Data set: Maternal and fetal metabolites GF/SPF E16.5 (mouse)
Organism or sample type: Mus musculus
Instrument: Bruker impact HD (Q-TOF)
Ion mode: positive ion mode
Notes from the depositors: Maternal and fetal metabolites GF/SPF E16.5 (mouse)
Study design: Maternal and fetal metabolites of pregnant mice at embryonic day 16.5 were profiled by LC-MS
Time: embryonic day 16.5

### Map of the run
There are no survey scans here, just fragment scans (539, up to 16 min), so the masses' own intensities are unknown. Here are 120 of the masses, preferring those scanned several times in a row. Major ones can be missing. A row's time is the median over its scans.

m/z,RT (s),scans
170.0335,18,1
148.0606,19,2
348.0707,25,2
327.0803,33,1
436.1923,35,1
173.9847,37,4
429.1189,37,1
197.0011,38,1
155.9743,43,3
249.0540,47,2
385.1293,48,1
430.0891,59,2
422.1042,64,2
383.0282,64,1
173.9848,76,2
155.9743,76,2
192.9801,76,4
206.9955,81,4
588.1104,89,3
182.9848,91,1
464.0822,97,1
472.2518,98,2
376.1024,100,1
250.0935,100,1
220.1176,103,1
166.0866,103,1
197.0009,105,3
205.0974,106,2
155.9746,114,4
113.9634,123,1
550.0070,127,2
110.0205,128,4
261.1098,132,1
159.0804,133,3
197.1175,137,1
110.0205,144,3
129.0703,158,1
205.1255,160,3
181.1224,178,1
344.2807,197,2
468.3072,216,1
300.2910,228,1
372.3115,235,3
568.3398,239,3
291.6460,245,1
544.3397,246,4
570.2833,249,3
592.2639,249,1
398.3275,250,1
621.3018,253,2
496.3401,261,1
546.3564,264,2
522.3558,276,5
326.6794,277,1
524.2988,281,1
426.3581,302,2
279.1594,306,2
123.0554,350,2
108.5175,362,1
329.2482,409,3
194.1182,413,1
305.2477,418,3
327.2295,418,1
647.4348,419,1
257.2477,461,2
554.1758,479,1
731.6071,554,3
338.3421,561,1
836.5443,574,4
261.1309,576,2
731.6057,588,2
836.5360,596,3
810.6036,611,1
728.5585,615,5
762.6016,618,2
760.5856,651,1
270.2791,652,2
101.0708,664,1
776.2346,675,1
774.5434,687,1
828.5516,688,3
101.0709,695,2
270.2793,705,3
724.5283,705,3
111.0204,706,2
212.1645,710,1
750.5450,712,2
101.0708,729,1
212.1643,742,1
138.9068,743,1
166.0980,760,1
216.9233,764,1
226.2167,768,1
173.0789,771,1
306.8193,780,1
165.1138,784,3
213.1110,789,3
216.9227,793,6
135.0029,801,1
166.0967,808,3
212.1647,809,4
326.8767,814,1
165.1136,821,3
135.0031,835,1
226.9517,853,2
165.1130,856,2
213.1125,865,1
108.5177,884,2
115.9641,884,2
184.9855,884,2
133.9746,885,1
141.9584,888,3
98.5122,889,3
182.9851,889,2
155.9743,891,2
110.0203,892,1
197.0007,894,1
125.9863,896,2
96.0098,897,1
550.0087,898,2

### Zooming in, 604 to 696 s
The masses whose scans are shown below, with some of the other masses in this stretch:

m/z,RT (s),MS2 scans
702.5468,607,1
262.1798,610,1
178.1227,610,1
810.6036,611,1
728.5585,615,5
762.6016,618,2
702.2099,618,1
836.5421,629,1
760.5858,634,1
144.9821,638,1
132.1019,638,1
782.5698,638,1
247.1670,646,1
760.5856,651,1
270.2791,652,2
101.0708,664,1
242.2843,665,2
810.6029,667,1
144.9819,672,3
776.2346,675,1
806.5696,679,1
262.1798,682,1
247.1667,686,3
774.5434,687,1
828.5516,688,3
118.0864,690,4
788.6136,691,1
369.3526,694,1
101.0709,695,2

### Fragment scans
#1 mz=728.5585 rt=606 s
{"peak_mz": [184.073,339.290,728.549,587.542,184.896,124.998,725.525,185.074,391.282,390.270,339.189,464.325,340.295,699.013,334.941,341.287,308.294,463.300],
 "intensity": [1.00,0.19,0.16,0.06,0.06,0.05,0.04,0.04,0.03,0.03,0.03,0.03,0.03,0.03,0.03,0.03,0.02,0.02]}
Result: The ion is C41H79NO7P+. Confidence 0.98. Class: Glycerophospholipids.
Peak assignments: 728.549 C41H79NO7P+ precursor | 587.542 C39H71O3+ | 339.290 C21H39O3+ | 184.073 C5H15NO4P+

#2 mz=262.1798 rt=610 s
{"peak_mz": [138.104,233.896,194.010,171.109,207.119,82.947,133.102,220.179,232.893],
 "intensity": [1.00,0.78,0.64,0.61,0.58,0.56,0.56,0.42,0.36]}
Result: Best ion formula, uncertain: C16H24NO2+.

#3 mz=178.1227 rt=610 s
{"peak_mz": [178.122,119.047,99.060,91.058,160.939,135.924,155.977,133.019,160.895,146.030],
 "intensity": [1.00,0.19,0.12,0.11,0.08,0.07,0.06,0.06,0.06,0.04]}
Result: Best ion formula, uncertain: C11H16NO+.

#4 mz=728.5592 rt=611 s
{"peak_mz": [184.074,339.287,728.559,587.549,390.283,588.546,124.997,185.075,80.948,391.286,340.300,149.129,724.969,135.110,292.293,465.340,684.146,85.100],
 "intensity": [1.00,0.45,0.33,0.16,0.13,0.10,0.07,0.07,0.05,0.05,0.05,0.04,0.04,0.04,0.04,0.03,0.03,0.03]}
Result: Best ion formula, uncertain: C41H79NO7P+. Confidence 0.75. Class: Glycerophospholipids.
Peak assignments: 728.559 C41H79NO7P+ precursor | 588.546 C35H75NO3P+ | 587.549 C36H76O3P+ | 340.300 C24H38N+ | 339.287 C21H39O3+

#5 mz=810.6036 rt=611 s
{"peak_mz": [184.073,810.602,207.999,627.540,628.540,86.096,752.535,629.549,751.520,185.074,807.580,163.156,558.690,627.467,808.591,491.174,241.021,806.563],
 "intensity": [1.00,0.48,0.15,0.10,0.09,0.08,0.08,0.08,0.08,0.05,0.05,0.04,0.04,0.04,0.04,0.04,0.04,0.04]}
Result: Likely formula C46H84NO8P ([M+H]+, ion C46H85NO8P+). Confidence 0.94. Class: Glycerophospholipids.
Peak assignments: 810.602 C46H85NO8P+ precursor | 751.520 C43H76O8P+ (C3H9N lost) | 629.549 C41H73O4+ | 207.999 C5H7NO6P+ | 184.073 C5H15NO4P+ | 86.096 C5H12N+

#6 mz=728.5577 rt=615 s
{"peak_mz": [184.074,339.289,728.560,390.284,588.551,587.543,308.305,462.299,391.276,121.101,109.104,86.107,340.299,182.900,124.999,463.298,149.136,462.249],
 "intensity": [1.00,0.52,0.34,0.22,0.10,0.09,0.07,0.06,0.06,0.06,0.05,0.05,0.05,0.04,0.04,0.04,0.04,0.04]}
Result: Best ion formula, uncertain: C41H79NO7P+. Confidence 0.75.
Peak assignments: 728.560 C41H79NO7P+ precursor | 462.299 C23H45NO6P+ | 340.299 C24H38N+ | 339.289 C21H39O3+ | 184.074 C5H15NO4P+ | 124.999 C2H6O4P+ | 121.101 C9H13+

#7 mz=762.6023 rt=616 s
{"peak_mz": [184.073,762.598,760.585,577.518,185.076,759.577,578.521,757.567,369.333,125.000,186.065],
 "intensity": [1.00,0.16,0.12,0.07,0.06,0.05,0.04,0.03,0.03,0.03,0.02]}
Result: PC 34:0, C42H84NO8P, [M+H]+; phosphatidylcholine by its class-specific fragments.
Peak assignments: 762.598 C42H85NO8P+ precursor | 578.521 C33H73NO4P+ | 577.518 C37H69O4+ | 184.073 C5H15NO4P+

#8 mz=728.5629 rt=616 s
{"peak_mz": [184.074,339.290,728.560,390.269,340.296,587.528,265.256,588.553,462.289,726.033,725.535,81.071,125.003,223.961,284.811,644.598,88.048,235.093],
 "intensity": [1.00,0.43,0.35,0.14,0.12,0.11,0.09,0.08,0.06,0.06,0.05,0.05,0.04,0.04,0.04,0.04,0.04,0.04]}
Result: Best ion formula, uncertain: C41H79NO7P+.
Peak assignments: 728.560 C41H79NO7P+ precursor | 339.290 C21H39O3+ | 81.071 C6H9+

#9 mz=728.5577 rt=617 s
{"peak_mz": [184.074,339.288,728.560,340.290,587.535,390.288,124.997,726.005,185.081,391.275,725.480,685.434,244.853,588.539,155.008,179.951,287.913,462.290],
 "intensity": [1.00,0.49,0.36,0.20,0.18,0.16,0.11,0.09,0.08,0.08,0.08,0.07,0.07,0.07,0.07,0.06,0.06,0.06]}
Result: Best ion formula, uncertain: C41H79NO7P+. Confidence 0.58.
Peak assignments: 728.560 C41H79NO7P+ precursor | 587.535 C39H71O3+ | 339.288 C21H39O3+ | 185.081 C9H13O4+

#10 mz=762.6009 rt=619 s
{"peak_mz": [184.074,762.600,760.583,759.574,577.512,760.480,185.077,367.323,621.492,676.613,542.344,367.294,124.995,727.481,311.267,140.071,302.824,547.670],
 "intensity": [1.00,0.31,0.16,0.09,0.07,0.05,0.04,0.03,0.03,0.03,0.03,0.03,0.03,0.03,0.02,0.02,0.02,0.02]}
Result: phosphatidylcholine; PC 34:0; C42H84NO8P; [M+H]+.
Peak assignments: 762.600 C42H85NO8P+ precursor | 184.074 C5H15NO4P+

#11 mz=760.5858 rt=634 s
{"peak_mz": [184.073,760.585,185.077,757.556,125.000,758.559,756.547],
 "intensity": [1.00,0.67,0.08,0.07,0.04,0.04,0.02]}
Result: Fragments are those of a phosphatidylcholine. Mass fits PC 34:1, C42H82NO8P, as [M+H]+.
Peak assignments: 760.585 C42H83NO8P+ precursor | 184.073 C5H15NO4P+ | 125.000 C2H6O4P+

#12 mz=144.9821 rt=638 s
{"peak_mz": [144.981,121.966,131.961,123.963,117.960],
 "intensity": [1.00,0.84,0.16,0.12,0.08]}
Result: Reads as inorganic or metal-containing ion. Confidence 0.80.

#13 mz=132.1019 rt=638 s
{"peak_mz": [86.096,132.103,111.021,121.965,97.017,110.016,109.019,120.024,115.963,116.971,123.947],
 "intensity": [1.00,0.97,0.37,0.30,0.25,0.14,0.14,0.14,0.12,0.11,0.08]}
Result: Losses from the precursor: CH2O2 to 86.096. Fragments with one fitting formula: 86.096 C5H12N+. Formula: undetermined. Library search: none.

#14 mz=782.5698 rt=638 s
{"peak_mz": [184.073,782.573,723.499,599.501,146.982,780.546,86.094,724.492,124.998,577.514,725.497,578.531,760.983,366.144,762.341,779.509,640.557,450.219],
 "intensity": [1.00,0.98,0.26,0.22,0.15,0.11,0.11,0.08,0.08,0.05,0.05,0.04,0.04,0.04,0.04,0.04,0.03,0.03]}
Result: Appears at about the same time as scan 11, and together they fit one molecule, C42H82NO8P, as [M+H]+ there and [M+Na]+ here. Going by this scan only: Losses from the precursor: C3H9N to 723.499. Formula: undetermined. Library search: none. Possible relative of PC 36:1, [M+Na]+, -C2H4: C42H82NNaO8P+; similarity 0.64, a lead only.

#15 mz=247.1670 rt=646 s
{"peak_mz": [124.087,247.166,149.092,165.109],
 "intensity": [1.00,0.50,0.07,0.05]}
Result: Best ion formula, uncertain: C12H19N6+. A better scan would help confirm this. Confidence 0.73.
Peak assignments: 247.166 C12H19N6+ precursor | 124.087 C6H10N3+

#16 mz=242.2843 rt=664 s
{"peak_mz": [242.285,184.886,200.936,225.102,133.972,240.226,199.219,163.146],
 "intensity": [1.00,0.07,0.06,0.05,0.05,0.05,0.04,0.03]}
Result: Best ion formula, uncertain: C16H36N+.

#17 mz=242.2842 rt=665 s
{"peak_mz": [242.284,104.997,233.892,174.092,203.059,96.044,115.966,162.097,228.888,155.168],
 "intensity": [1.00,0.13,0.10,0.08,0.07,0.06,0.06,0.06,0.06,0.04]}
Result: The ion is C16H36N+.

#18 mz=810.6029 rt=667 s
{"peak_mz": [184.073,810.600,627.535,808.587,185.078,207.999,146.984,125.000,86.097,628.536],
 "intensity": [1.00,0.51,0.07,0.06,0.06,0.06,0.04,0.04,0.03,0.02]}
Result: Likely formula C46H84NO8P ([M+H]+, ion C46H85NO8P+). Confidence 0.92.
Peak assignments: 810.600 C46H85NO8P+ precursor | 627.535 C41H71O4+ | 207.999 C5H7NO6P+ | 184.073 C5H15NO4P+ | 146.984 C4H4O4P+

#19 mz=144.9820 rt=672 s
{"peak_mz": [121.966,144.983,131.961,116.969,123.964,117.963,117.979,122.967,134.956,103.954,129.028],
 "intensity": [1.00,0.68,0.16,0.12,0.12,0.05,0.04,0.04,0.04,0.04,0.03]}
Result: Reads as inorganic or metal-containing ion. Confidence 0.80.

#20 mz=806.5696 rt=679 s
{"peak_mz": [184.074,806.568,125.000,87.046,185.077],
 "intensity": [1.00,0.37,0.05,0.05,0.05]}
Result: Fragments are those of a phosphatidylcholine. Mass fits PC 38:6, C46H80NO8P, as [M+H]+.
Peak assignments: 806.568 C46H81NO8P+ precursor | 125.000 C2H6O4P+

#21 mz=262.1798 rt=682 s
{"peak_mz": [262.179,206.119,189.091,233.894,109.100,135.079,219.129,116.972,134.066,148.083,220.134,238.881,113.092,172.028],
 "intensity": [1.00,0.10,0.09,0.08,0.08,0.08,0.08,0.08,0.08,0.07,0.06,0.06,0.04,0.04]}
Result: Likely formula C16H23NO2 ([M+H]+, ion C16H24NO2+).

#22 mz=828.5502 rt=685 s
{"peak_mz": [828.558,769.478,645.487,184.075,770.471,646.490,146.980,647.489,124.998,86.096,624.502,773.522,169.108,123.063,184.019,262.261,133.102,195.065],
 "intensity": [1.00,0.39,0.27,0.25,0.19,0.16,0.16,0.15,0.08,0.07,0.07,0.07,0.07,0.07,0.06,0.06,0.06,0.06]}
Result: Losses from the precursor: C3H9N to 769.478. Fragments with one fitting formula: 133.102 C10H13+, 86.096 C5H12N+. Formula: undetermined. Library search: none.

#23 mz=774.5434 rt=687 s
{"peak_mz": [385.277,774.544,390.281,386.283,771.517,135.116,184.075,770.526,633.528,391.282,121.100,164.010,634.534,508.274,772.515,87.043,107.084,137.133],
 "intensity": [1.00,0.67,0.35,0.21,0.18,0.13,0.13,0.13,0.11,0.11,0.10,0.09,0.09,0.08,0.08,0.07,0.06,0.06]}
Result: The ion is C45H77NO7P+. Confidence 0.97.
Peak assignments: 774.544 C45H77NO7P+ precursor | 634.534 C39H73NO3P+ | 385.277 C28H35N+• | 164.010 C4H7NO4P+ | 137.133 C10H17+ | 135.116 C10H15+ | 121.100 C9H13+ | 87.043 C4H7O2+

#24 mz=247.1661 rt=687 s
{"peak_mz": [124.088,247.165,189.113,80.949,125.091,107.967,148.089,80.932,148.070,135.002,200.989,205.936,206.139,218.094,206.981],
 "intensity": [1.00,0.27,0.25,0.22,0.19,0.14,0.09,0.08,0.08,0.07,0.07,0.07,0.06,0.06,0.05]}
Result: Best ion formula, uncertain: C12H19N6+. A better scan would help confirm this. Confidence 0.73.
Peak assignments: 247.165 C12H19N6+ precursor | 206.139 C10H16N5+ (C2H3N lost) | 189.113 C10H13N4+ (C2H6N2 lost) | 124.088 C6H10N3+

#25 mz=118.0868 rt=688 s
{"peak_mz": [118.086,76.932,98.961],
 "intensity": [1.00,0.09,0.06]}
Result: Best ion formula, uncertain: C5H12NO2+. A better scan would help confirm this.

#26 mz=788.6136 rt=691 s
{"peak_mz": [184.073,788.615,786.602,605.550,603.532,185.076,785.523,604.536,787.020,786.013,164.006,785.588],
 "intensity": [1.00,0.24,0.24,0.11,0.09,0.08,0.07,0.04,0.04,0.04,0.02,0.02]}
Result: phosphatidylcholine; PC 36:1; C44H86NO8P; [M+H]+.
Peak assignments: 788.615 C44H87NO8P+ precursor | 605.550 C39H73O4+ | 603.532 C39H71O4+ | 184.073 C5H15NO4P+

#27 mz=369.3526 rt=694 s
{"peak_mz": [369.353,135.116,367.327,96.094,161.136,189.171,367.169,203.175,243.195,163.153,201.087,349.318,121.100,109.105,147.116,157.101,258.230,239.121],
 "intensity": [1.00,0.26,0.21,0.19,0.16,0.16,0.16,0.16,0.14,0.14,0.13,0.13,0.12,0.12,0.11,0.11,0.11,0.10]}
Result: The ion is C27H45+. A better scan would help confirm this.

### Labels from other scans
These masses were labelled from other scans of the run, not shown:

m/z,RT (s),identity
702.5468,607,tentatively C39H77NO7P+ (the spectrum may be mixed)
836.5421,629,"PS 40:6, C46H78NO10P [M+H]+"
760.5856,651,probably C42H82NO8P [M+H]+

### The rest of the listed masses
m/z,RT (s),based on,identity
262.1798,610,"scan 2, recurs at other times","tentatively C16H24NO2+ (perhaps background, or a peak's tail)"
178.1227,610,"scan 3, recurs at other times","tentatively C11H16NO+ (perhaps background, or a peak's tail)"
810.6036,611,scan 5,probably C46H84NO8P [M+H]+
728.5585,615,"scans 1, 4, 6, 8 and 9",C41H79NO7P+
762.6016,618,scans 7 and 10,"PC 34:0, C42H84NO8P [M+H]+"
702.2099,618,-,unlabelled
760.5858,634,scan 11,"PC 34:1, C42H82NO8P [M+H]+"
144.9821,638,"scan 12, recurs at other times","probably an inorganic or metal-containing ion (perhaps background, or a peak's tail)"
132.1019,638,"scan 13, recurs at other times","unlabelled (perhaps background, or a peak's tail)"
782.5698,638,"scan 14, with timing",probably [M+Na]+ of the molecule that gives 760.5858 (PC 34:1)
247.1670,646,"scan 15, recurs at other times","tentatively C12H19N6+ (perhaps background, or a peak's tail)"
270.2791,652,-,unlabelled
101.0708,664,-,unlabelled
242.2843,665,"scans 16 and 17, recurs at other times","tentatively C16H36N+ (perhaps background, or a peak's tail)"
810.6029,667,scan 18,probably C46H84NO8P [M+H]+
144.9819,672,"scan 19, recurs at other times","probably an inorganic or metal-containing ion (perhaps background, or a peak's tail)"
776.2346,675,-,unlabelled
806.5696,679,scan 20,"PC 38:6, C46H80NO8P [M+H]+"
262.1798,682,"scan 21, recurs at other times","probably C16H23NO2 [M+H]+ (perhaps background, or a peak's tail)"
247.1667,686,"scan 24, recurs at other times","tentatively C12H19N6+ (perhaps background, or a peak's tail)"
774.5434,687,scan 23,C45H77NO7P+
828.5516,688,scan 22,unlabelled
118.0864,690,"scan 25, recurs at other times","tentatively C5H12NO2+ (perhaps background, or a peak's tail)"
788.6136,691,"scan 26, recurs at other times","PC 36:1, C44H86NO8P [M+H]+ (perhaps background, or a peak's tail)"
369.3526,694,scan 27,probably C27H45+
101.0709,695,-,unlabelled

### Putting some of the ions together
- At 634 s, 2 masses probably come from one molecule, PC 34:1 (C42H82NO8P): 760.5858 [M+H]+ and 782.5698 [M+Na]+.